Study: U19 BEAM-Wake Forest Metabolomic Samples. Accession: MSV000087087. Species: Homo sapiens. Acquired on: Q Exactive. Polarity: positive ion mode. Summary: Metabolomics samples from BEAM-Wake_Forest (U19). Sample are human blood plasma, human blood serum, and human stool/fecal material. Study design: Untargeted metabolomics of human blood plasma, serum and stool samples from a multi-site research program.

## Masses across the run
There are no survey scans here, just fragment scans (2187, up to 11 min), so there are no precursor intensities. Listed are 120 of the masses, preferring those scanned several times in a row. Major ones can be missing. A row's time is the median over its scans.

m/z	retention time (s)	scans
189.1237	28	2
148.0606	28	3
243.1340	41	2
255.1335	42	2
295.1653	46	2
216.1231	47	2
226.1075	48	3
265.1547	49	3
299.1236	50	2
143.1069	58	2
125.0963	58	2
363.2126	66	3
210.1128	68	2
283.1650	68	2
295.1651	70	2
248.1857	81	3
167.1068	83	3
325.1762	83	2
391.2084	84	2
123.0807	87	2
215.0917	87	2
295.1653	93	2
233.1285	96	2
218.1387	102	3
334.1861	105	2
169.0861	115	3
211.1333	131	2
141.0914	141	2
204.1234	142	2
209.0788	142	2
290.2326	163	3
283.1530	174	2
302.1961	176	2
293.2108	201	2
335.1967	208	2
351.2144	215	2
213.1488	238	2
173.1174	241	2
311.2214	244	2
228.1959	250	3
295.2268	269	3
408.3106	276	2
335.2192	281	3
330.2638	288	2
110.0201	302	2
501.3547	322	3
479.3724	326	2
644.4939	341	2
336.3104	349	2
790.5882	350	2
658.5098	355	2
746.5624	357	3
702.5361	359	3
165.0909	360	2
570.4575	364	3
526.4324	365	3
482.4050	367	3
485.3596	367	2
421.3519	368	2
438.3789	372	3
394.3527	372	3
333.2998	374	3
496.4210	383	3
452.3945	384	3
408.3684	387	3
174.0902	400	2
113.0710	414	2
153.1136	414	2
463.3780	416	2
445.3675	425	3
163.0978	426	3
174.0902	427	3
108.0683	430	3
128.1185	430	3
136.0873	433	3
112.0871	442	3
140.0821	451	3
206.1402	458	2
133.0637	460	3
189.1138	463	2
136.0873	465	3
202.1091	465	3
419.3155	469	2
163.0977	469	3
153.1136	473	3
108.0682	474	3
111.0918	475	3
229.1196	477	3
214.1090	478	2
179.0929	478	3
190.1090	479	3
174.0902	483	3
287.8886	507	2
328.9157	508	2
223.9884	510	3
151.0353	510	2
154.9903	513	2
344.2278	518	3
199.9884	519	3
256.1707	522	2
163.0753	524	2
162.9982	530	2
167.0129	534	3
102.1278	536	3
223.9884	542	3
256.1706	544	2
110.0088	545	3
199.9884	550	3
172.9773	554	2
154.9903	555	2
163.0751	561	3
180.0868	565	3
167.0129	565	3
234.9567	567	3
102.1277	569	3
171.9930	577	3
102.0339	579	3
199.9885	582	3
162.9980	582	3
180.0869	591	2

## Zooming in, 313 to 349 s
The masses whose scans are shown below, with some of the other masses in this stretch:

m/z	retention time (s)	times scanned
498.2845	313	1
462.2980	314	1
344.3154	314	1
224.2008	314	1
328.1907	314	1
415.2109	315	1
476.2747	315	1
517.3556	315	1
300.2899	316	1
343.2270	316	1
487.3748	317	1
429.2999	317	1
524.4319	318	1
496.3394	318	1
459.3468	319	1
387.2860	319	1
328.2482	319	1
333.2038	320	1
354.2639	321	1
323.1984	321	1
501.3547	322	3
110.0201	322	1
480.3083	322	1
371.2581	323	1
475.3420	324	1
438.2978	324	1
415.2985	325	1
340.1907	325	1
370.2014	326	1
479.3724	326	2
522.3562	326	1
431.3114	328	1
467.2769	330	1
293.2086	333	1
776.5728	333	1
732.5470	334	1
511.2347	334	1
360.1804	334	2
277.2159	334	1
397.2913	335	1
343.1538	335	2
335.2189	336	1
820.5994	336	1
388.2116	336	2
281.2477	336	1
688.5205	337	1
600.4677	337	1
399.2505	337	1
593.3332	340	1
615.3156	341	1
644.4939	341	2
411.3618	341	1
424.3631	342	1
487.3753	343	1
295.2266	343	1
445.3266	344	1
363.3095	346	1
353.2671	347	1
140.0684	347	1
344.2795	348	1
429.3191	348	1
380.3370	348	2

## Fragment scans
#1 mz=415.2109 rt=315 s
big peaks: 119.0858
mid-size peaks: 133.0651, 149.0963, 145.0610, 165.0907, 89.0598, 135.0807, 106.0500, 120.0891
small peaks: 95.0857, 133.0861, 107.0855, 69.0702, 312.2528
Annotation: Ion formula probably C24H31O6+. Estimated probability 0.59.
Ranked candidates for C24H30O6 [M+H]+: Austinoneol, C=C1C2(C)CC3=C(C)C4(C=CC(=O)OC4(C)C)CCC3(C)C1(C(=O)OC)C(=O)C2O, p=22% | not listed, p=78%
Assigned peaks: 69.0702 = C5H9+ | 95.0857 = C7H11+ | 107.0855 = C8H11+ | 119.0858 = C9H11+ | 133.0651 = C9H9O+ | 135.0807 = C9H11O+ | 149.0963 = C10H13O+ | 165.0907 = C10H13O2+

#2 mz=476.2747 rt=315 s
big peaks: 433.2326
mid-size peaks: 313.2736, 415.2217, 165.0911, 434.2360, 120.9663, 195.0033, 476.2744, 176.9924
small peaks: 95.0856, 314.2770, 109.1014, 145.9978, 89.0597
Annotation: [M+Na]+ of C21H44NO7P. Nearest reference: LPE 16:0; the fit is partial. The spectrum gives chain length, not branching or attachment site.
Assigned peaks: 95.0856 = C7H11+ | 109.1014 = C8H13+ | 145.9978 = C2H6NNaO3P+ | 176.9924 = C3H7NaO5P+ | 195.0033 = C3H9NaO6P+ | 313.2736 = C19H37O3+ | 415.2217 = C19H37NaO6P+ (C2H7NO lost) | 433.2326 = C19H39NaO7P+ (C2H5N lost) | 476.2744 = C21H44NNaO7P+ (precursor)

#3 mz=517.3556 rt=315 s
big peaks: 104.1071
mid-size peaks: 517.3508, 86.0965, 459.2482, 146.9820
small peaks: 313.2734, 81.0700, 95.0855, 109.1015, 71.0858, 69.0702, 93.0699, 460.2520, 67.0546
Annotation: By mass alone: 109.1015 C8H13+, 104.1071 C5H14NO+, 95.0855 C7H11+, 93.0699 C7H9+, 86.0965 C5H12N+, 81.0700 C6H9+, 71.0858 C5H11+, 69.0702 C5H9+. Often a marker: 104.1071 (choline), 86.0965 (leucine or isoleucine immonium); isomers are possible.

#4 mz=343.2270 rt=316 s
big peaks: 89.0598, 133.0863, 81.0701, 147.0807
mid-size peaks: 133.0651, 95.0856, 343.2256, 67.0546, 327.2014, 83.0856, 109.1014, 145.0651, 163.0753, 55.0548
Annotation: [M+H]+ of C22H30O3; probably C=CCC=CCC=CCCCCCCCc1cccc(O)c1C(=O)O or a near isomer. Estimated probability 0.81.
Ranked candidates for C22H30O3 [M+H]+: C=CCC=CCC=CCCCCCCCc1cccc(O)c1C(=O)O, p=45% | not listed, p=55%
Assigned peaks: 55.0548 = C4H7+ | 67.0546 = C5H7+ | 81.0701 = C6H9+ | 83.0856 = C6H11+ | 95.0856 = C7H11+ | 109.1014 = C8H13+ | 133.0651 = C9H9O+ | 145.0651 = C10H9O+ | 147.0807 = C10H11O+ | 163.0753 = C10H11O2+ | 343.2256 = C22H31O3+ (precursor)

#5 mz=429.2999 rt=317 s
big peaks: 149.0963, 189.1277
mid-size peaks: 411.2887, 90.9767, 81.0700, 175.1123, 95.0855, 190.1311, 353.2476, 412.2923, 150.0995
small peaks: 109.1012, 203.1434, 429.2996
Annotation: Ion formula C27H41O4+; adduct and structure open. Estimated probability 0.99.
Assigned peaks: 81.0700 = C6H9+ | 95.0855 = C7H11+ | 109.1012 = C8H13+ | 149.0963 = C10H13O+ | 175.1123 = C12H15O+ | 189.1277 = C13H17O+ | 203.1434 = C14H19O+ | 353.2476 = C24H33O2+ (C3H8O2 lost) | 411.2887 = C27H39O3+ (H2O lost) | 429.2996 = C27H41O4+ (precursor)

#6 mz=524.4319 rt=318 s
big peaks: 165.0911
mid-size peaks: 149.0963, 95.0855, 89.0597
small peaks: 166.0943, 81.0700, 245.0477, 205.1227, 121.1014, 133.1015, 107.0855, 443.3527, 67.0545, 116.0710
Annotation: Likely formula C31H54O5 ([M+NH4]+, ion C31H58NO5+). Estimated probability 0.75.
Assigned peaks: 67.0545 = C5H7+ | 81.0700 = C6H9+ | 95.0855 = C7H11+ | 107.0855 = C8H11+ | 121.1014 = C9H13+ | 133.1015 = C10H13+ | 149.0963 = C10H13O+ | 165.0911 = C10H13O2+ | 205.1227 = C13H17O2+ | 443.3527 = C29H47O3+

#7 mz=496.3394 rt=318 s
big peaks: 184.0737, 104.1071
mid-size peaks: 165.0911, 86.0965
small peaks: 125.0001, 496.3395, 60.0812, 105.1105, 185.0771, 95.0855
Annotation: Fragments are those of a lysophosphatidylcholine. Mass fits LPC 16:0, C24H50NO7P, as [M+H]+. The spectrum gives chain length, not branching or attachment site.
Assigned peaks: 60.0812 = C3H10N+ | 86.0965 = C5H12N+ | 95.0855 = C7H11+ | 104.1071 = C5H14NO+ | 125.0001 = C2H6O4P+ | 165.0911 = C10H13O2+ | 184.0737 = C5H15NO4P+ | 496.3395 = C24H51NO7P+ (precursor)

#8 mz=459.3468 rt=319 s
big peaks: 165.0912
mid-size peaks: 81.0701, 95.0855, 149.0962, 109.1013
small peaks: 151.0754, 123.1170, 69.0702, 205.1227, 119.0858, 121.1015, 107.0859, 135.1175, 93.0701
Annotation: Ion formula C29H47O4+; adduct and structure open. Estimated probability 1.00. Class: Prenol lipids.
Assigned peaks: 69.0702 = C5H9+ | 81.0701 = C6H9+ | 93.0701 = C7H9+ | 95.0855 = C7H11+ | 107.0859 = C8H11+ | 109.1013 = C8H13+ | 119.0858 = C9H11+ | 121.1015 = C9H13+ | 123.1170 = C9H15+ | 135.1175 = C10H15+ | 149.0962 = C10H13O+ | 151.0754 = C9H11O2+ | 165.0912 = C10H13O2+ | 205.1227 = C13H17O2+

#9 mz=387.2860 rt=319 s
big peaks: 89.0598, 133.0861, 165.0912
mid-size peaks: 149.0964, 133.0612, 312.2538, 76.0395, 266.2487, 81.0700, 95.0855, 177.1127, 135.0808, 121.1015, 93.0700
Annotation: Mass differences fit C2H5NO2 to 312.2538. By mass alone: 165.0912 C10H13O2+, 149.0964 C10H13O+, 135.0808 C9H11O+, 133.0861 C6H13O3+, 121.1015 C9H13+, 95.0855 C7H11+, 93.0700 C7H9+, 89.0598 C4H9O2+, 81.0700 C6H9+, 76.0395 C2H6NO2+. Often a marker: 133.0861 (polyethylene glycol unit), 89.0598 (polyethylene glycol unit); isomers are possible. Candidate ion formulas, none certain: C20H39N2O5+, score 0.36.

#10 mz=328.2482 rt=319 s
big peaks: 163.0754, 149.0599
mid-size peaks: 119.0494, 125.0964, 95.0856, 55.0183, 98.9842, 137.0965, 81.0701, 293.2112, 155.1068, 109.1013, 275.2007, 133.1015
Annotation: Ion formula C18H34NO4+; adduct and structure open. Estimated probability 1.00.
Assigned peaks: 55.0183 = C3H3O+ | 81.0701 = C6H9+ | 95.0856 = C7H11+ | 109.1013 = C8H13+ | 119.0494 = C8H7O+ | 125.0964 = C8H13O+ | 133.1015 = C10H13+ | 137.0965 = C9H13O+ | 149.0599 = C9H9O2+ | 155.1068 = C9H15O2+ | 163.0754 = C10H11O2+ | 275.2007 = C18H27O2+ (2 H2O + NH3 lost) | 293.2112 = C18H29O3+ (H2O + NH3 lost)

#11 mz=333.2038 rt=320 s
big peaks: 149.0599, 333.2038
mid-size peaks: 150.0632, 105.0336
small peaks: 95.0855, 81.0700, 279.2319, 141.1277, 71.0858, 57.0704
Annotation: Ion formula probably C18H30NaO4+. Another ion of the same compound would help confirm this. Estimated probability 0.78.
Assigned peaks: 57.0704 = C4H9+ | 71.0858 = C5H11+ | 81.0700 = C6H9+ | 95.0855 = C7H11+ | 105.0336 = C7H5O+ | 141.1277 = C9H17O+ | 149.0599 = C9H9O2+ | 333.2038 = C18H30NaO4+ (precursor)

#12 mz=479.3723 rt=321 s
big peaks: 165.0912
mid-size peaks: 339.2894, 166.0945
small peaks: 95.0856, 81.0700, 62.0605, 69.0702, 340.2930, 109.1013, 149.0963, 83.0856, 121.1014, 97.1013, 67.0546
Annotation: Tentatively Cc1c(C)c2c(c(C)c1O)CCC(C)(CCCC(C)CCCC(C)(O)CCC(O)C(C)(C)O)O2 or a related isomer (C29H50O5, [M+H]+). Estimated probability 0.51. Class: Prenol lipids.
Ranked candidates for C29H50O5 [M+H]+: Cc1c(C)c2c(c(C)c1O)CCC(C)(CCCC(C)CCCC(C)(O)CCC(O)C(C)(C)O)O2, p=33% | Cc1c(C)c2c(c(C)c1O)CCC(C)(CCCC(CO)CCCC(CO)CCCC(C)CO)O2, p=10% | CCC(O)C(O)CCC(C)(O)CCCC(C)CCCC1(C)CCc2c(C)c(O)c(C)c(C)c2O1, p=6% | not listed, p=51%
Assigned peaks: 67.0546 = C5H7+ | 69.0702 = C5H9+ | 81.0700 = C6H9+ | 83.0856 = C6H11+ | 95.0856 = C7H11+ | 97.1013 = C7H13+ | 109.1013 = C8H13+ | 121.1014 = C9H13+ | 149.0963 = C10H13O+ | 165.0912 = C10H13O2+ | 339.2894 = C21H39O3+

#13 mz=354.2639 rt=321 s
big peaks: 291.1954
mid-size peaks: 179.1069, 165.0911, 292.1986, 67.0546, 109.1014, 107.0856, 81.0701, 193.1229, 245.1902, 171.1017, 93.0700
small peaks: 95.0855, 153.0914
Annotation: Likely formula C20H32O4 ([M+NH4]+, ion C20H36NO4+). Estimated probability 0.95. Class: Fatty Acyls.
Ranked candidates for C20H32O4 [M+NH4]+: CCCCCc1ccc(C(=O)CCCCCCCC(=O)OCC)o1 (in silico), p=11% | not listed, p=89%
Assigned peaks: 67.0546 = C5H7+ | 81.0701 = C6H9+ | 93.0700 = C7H9+ | 95.0855 = C7H11+ | 107.0856 = C8H11+ | 109.1014 = C8H13+ | 153.0914 = C9H13O2+ | 165.0911 = C10H13O2+ | 171.1017 = C9H15O3+ | 179.1069 = C11H15O2+ | 193.1229 = C12H17O2+ | 245.1902 = C17H25O+ | 291.1954 = C18H27O3+

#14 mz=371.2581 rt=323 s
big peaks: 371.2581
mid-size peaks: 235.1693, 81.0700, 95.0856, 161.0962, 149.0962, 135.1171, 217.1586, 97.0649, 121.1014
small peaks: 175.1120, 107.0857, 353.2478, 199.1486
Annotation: Likely 3-oxochola-4,6-dien-24-oate, CC(CCC(=O)O)C1CCC2C3C=CC4=CC(=O)CCC4(C)C3CCC12C (C24H34O3, [M+H]+). Estimated probability 0.88. Class: Steroids and steroid derivatives.
Ranked candidates for C24H34O3 [M+H]+: 3-oxochola-4,6-dien-24-oate, CC(CCC(=O)O)C1CCC2C3C=CC4=CC(=O)CCC4(C)C3CCC12C, p=88% | not listed, p=12%
Assigned peaks: 81.0700 = C6H9+ | 95.0856 = C7H11+ | 97.0649 = C6H9O+ | 107.0857 = C8H11+ | 121.1014 = C9H13+ | 135.1171 = C10H15+ | 149.0962 = C10H13O+ | 161.0962 = C11H13O+ | 175.1120 = C12H15O+ | 199.1486 = C15H19+ | 217.1586 = C15H21O+ | 235.1693 = C15H23O2+ | 353.2478 = C24H33O2+ (H2O lost) | 371.2581 = C24H35O3+ (precursor)

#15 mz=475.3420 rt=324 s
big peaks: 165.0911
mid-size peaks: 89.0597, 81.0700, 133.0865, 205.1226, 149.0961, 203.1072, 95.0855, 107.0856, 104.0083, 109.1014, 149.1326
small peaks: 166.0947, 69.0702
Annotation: Ion formula C29H47O5+; adduct and structure open. Another ion of the same compound would help confirm this. Estimated probability 0.95.
Assigned peaks: 69.0702 = C5H9+ | 81.0700 = C6H9+ | 95.0855 = C7H11+ | 107.0856 = C8H11+ | 109.1014 = C8H13+ | 149.0961 = C10H13O+ | 149.1326 = C11H17+ | 165.0911 = C10H13O2+ | 203.1072 = C13H15O2+ | 205.1226 = C13H17O2+

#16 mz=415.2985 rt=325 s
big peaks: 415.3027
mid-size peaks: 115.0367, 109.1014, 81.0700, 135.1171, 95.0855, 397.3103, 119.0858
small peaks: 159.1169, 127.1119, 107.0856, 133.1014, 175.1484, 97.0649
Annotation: By mass alone: 159.1169 C12H15+, 135.1171 C10H15+, 133.1014 C10H13+, 127.1119 C8H15O+, 119.0858 C9H11+, 109.1014 C8H13+, 107.0856 C8H11+, 97.0649 C6H9O+, 95.0855 C7H11+, 81.0700 C6H9+.

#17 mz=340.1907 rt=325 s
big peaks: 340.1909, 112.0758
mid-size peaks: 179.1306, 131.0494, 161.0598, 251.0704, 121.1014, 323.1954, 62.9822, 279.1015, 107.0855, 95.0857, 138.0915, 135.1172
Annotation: Ion formula C21H26NO3+; adduct and structure open. Estimated probability 0.99. Class: Benzodioxoles.
Assigned peaks: 95.0857 = C7H11+ | 107.0855 = C8H11+ | 112.0758 = C6H10NO+ | 121.1014 = C9H13+ | 131.0494 = C9H7O+ | 135.1172 = C10H15+ | 138.0915 = C8H12NO+ | 161.0598 = C10H9O2+ | 179.1306 = C11H17NO+• | 340.1909 = C21H26NO3+ (precursor)

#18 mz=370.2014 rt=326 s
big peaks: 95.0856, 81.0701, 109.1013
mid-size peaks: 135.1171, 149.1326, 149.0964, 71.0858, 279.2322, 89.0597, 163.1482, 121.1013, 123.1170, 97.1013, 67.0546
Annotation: Ion formula probably C22H28NO4+. Another ion of the same compound would help confirm this. Estimated probability 0.77.
Assigned peaks: 67.0546 = C5H7+ | 71.0858 = C5H11+ | 81.0701 = C6H9+ | 95.0856 = C7H11+ | 97.1013 = C7H13+ | 109.1013 = C8H13+ | 121.1013 = C9H13+ | 123.1170 = C9H15+ | 135.1171 = C10H15+ | 149.0964 = C10H13O+ | 149.1326 = C11H17+ | 163.1482 = C12H19+

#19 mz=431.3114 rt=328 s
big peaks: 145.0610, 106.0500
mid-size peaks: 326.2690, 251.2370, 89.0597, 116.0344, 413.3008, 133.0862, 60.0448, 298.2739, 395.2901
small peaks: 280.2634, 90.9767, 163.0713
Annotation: Likely formula C22H42N2O6 ([M+H]+, ion C22H43N2O6+). Estimated probability 0.97. Class: Carboxylic acids and derivatives.
Assigned peaks: 60.0448 = C2H6NO+ | 106.0500 = C3H8NO3+ | 116.0344 = C4H6NO3+ | 145.0610 = C5H9N2O3+ | 163.0713 = C5H11N2O4+ | 251.2370 = C17H31O+ | 280.2634 = C18H34NO+ | 298.2739 = C18H36NO2+ | 326.2690 = C19H36NO3+ | 395.2901 = C22H39N2O4+ (2 H2O lost) | 413.3008 = C22H41N2O5+ (H2O lost)

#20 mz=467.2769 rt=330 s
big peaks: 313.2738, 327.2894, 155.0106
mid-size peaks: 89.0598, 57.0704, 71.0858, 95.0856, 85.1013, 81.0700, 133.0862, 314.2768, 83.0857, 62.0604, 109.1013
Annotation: Likely the lipid LPG 16:0 (C22H45O9P, [M+H-H2O]+). Estimated probability 0.74.
Assigned peaks: 57.0704 = C4H9+ | 71.0858 = C5H11+ | 81.0700 = C6H9+ | 83.0857 = C6H11+ | 85.1013 = C6H13+ | 89.0598 = C4H9O2+ | 95.0856 = C7H11+ | 109.1013 = C8H13+ | 133.0862 = C6H13O3+ | 155.0106 = C3H8O5P+ | 313.2738 = C19H37O3+ | 327.2894 = C20H39O3+

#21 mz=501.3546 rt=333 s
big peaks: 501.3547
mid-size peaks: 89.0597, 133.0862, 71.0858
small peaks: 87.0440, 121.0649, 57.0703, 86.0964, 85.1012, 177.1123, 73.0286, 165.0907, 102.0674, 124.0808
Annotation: Elutes with scan 12, and the two masses fit one molecule, C29H50O5, as [M+H]+ there and [M+Na]+ here. Without that clue: By mass alone: 133.0862 C6H13O3+, 121.0649 C8H9O+, 89.0597 C4H9O2+, 87.0440 C4H7O2+, 86.0964 C5H12N+, 85.1012 C6H13+, 73.0286 C3H5O2+, 71.0858 C5H11+, 57.0703 C4H9+. Often a marker: 133.0862 (polyethylene glycol unit), 89.0597 (polyethylene glycol unit), 86.0964 (leucine or isoleucine immonium); isomers are possible. Candidate ion formulas, none certain: C26H49N2O7+, score 0.08.

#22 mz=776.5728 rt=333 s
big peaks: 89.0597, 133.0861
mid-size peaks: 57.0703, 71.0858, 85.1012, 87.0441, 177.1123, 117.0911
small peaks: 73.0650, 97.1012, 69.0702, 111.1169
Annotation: Likely formula C38H78O14 ([M+NH4]+, ion C38H82NO14+). Estimated probability 0.93. Class: Organooxygen compounds.
Ranked candidates for C38H78O14 [M+NH4]+: CCCCCCCCCCCCOCCOCCOCCOCCOCCOCCOCCOCCOCCOCCOCCOCCOCCO, p=47% | not listed, p=53%
Assigned peaks: 57.0703 = C4H9+ | 69.0702 = C5H9+ | 71.0858 = C5H11+ | 73.0650 = C4H9O+ | 85.1012 = C6H13+ | 87.0441 = C4H7O2+ | 89.0597 = C4H9O2+ | 97.1012 = C7H13+ | 111.1169 = C8H15+ | 117.0911 = C6H13O2+ | 133.0861 = C6H13O3+ | 177.1123 = C8H17O4+

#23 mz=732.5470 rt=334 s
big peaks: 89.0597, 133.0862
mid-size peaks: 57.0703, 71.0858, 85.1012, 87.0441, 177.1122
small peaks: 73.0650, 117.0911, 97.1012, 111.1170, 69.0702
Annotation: Likely formula C36H74O13 ([M+NH4]+, ion C36H78NO13+). Estimated probability 0.92. Class: Organooxygen compounds.
Ranked candidates for C36H74O13 [M+NH4]+: CCCCCCCCCCCCOCCOCCOCCOCCOCCOCCOCCOCCOCCOCCOCCOCCO, p=46% | not listed, p=54%
Assigned peaks: 57.0703 = C4H9+ | 69.0702 = C5H9+ | 71.0858 = C5H11+ | 73.0650 = C4H9O+ | 85.1012 = C6H13+ | 87.0441 = C4H7O2+ | 89.0597 = C4H9O2+ | 97.1012 = C7H13+ | 111.1170 = C8H15+ | 117.0911 = C6H13O2+ | 133.0862 = C6H13O3+ | 177.1122 = C8H17O4+

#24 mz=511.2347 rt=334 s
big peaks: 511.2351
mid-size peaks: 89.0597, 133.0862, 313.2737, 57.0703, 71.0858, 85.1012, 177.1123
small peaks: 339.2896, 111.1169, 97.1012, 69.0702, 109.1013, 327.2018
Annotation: By mass alone: 133.0862 C6H13O3+, 111.1169 C8H15+, 109.1013 C8H13+, 97.1012 C7H13+, 89.0597 C4H9O2+, 85.1012 C6H13+, 71.0858 C5H11+, 69.0702 C5H9+, 57.0703 C4H9+. Often a marker: 133.0862 (polyethylene glycol unit), 89.0597 (polyethylene glycol unit); isomers are possible.

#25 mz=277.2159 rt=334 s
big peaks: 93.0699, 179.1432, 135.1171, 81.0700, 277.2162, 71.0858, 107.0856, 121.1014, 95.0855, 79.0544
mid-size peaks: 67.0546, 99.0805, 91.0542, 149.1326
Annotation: Ion formula C18H29O2+; adduct and structure open. Estimated probability 1.00.
Assigned peaks: 67.0546 = C5H7+ | 71.0858 = C5H11+ | 79.0544 = C6H7+ | 81.0700 = C6H9+ | 91.0542 = C7H7+ | 93.0699 = C7H9+ | 95.0855 = C7H11+ | 99.0805 = C6H11O+ | 107.0856 = C8H11+ | 121.1014 = C9H13+ | 135.1171 = C10H15+ | 149.1326 = C11H17+ | 179.1432 = C12H19O+ (C6H10O lost) | 277.2162 = C18H29O2+ (precursor)

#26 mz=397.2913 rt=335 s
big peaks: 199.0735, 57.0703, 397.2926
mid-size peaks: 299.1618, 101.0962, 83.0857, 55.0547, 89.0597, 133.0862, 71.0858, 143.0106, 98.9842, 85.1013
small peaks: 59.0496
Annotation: By mass alone: 133.0862 C6H13O3+, 101.0962 C6H13O+, 89.0597 C4H9O2+, 85.1013 C6H13+, 83.0857 C6H11+, 71.0858 C5H11+, 59.0496 C3H7O+, 57.0703 C4H9+, 55.0547 C4H7+. Often a marker: 133.0862 (polyethylene glycol unit), 89.0597 (polyethylene glycol unit); isomers are possible.

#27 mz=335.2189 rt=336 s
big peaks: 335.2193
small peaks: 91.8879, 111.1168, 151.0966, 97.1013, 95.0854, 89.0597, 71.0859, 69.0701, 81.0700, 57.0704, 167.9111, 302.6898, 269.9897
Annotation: Ion formula probably C18H32NaO4+. Another ion of the same compound would help confirm this. Estimated probability 0.83.
Assigned peaks: 57.0704 = C4H9+ | 69.0701 = C5H9+ | 71.0859 = C5H11+ | 81.0700 = C6H9+ | 95.0854 = C7H11+ | 97.1013 = C7H13+ | 111.1168 = C8H15+ | 151.0966 = C6H15O4+ | 335.2193 = C18H32NaO4+ (precursor)

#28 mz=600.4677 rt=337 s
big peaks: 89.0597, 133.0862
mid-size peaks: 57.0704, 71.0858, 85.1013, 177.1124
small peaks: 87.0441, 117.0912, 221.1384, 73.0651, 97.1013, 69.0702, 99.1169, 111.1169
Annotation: Level 2: Polidocanol | C30H62O10 | [M+NH4]+ | CCCCCCCCCCCCOCCOCCOCCOCCOCCOCCOCCOCCOCCO Chain isomers are possible. (Organooxygen compounds).
Assigned peaks: 57.0704 = C4H9+ | 69.0702 = C5H9+ | 71.0858 = C5H11+ | 73.0651 = C4H9O+ | 85.1013 = C6H13+ | 87.0441 = C4H7O2+ | 89.0597 = C4H9O2+ | 97.1013 = C7H13+ | 99.1169 = C7H15+ | 111.1169 = C8H15+ | 117.0912 = C6H13O2+ | 133.0862 = C6H13O3+ | 177.1124 = C8H17O4+ | 221.1384 = C10H21O5+

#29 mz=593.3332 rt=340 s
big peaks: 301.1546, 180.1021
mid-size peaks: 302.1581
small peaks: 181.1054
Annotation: Ion formula C33H45N4O6+; adduct and structure open. Estimated probability 1.00. Class: Tetrapyrroles and derivatives.
Assigned peaks: 180.1021 = C10H14NO2+ | 301.1546 = C17H21N2O3+

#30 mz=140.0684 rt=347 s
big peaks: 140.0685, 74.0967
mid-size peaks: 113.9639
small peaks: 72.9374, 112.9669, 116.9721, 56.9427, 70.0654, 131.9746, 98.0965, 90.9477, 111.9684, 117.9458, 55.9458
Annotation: Ion formula probably C5H11NNaO2+. This spectrum alone may not be enough to confirm it.

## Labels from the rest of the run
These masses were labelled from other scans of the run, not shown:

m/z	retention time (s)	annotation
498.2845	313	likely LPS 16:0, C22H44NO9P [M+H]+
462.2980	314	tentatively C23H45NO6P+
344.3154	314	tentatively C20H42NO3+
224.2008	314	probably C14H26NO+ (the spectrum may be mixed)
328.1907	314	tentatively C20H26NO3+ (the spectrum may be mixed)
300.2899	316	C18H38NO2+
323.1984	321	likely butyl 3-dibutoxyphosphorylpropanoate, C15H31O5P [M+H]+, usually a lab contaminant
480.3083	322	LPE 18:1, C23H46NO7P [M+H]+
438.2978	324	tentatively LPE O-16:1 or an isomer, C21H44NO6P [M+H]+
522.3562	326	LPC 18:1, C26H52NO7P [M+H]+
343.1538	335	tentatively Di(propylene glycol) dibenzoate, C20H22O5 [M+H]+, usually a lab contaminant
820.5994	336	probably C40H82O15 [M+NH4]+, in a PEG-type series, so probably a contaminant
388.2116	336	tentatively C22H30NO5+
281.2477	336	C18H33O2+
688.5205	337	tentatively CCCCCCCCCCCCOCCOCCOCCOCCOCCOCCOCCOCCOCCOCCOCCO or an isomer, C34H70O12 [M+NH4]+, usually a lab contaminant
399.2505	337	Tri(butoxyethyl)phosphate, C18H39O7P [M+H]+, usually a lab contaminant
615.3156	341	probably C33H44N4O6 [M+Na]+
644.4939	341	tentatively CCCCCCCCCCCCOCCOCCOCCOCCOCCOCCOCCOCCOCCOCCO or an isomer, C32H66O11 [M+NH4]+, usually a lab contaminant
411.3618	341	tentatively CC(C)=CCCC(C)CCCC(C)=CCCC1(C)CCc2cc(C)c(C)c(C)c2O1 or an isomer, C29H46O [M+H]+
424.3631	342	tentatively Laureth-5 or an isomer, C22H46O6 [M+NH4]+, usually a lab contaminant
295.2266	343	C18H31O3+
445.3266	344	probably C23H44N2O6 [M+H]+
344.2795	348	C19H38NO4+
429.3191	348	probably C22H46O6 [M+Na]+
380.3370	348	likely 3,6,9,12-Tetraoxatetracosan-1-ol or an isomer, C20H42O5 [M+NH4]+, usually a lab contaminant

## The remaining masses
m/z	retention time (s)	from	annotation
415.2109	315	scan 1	tentatively C24H31O6+
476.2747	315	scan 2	tentatively LPE 16:0 or an isomer, C21H44NO7P [M+Na]+
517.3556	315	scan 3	not assigned
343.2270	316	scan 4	likely C=CCC=CCC=CCCCCCCCc1cccc(O)c1C(=O)O or an isomer, C22H30O3 [M+H]+
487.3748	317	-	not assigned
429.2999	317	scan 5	C27H41O4+
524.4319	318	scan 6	probably C31H54O5 [M+NH4]+
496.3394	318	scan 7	LPC 16:0, C24H50NO7P [M+H]+
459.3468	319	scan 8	C29H47O4+
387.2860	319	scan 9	not assigned
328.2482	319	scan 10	C18H34NO4+
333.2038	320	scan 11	tentatively C18H30NaO4+
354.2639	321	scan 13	probably C20H32O4 [M+NH4]+
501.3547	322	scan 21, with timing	probably [M+Na]+ of the molecule that gives 479.3724 (C29H50O5)
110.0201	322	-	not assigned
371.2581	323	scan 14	likely 3-oxochola-4,6-dien-24-oate, C24H34O3 [M+H]+
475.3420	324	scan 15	probably C29H47O5+
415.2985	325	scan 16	not assigned
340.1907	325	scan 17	C21H26NO3+
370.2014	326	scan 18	tentatively C22H28NO4+
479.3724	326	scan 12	tentatively Cc1c(C)c2c(c(C)c1O)CCC(C)(CCCC(C)CCCC(C)(O)CCC(O)C(C)(C)O)O2 or an isomer, C29H50O5 [M+H]+
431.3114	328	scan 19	probably C22H42N2O6 [M+H]+
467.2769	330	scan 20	likely LPG 16:0, C22H45O9P [M+H-H2O]+
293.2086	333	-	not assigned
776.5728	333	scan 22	probably C38H78O14 [M+NH4]+, in a PEG-type series, so probably a contaminant
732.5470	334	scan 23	probably C36H74O13 [M+NH4]+, in a PEG-type series, so probably a contaminant
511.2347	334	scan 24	not assigned
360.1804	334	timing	probably [M+NH4]+ of the molecule that gives 343.1538 (tentatively Di(propylene glycol) dibenzoate), usually a lab contaminant
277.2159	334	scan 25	C18H29O2+
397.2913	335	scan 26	not assigned
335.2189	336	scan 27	tentatively C18H32NaO4+
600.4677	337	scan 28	putatively Polidocanol or an isomer, C30H62O10 [M+NH4]+, usually a lab contaminant
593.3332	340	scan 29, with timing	probably [M+H]+ of the molecule that gives 615.3156 (C33H44N4O6)
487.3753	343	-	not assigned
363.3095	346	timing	probably [M+H]+ of the molecule that gives 380.3370 (likely 3,6,9,12-Tetraoxatetracosan-1-ol or an isomer), usually a lab contaminant
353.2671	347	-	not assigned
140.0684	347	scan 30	tentatively C5H11NNaO2+

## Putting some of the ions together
- At 326 s, 2 masses probably come from one molecule, tentatively Cc1c(C)c2c(c(C)c1O)CCC(C)(CCCC(C)CCCC(C)(O)CCC(O)C(C)(C)O)O2 or an isomer (C29H50O5): 479.3724 [M+H]+ and 501.3547 [M+Na]+.
- At 335 s, 2 masses probably come from one molecule, tentatively Di(propylene glycol) dibenzoate (C20H22O5), usually a lab contaminant: 343.1538 [M+H]+ and 360.1804 [M+NH4]+.
- At 341 s, 2 masses probably come from one molecule, C33H44N4O6: 615.3156 [M+Na]+ and 593.3332 [M+H]+.
- At 348 s, 2 masses probably come from one molecule, likely 3,6,9,12-Tetraoxatetracosan-1-ol or an isomer (C20H42O5), usually a lab contaminant: 380.3370 [M+NH4]+ and 363.3095 [M+H]+.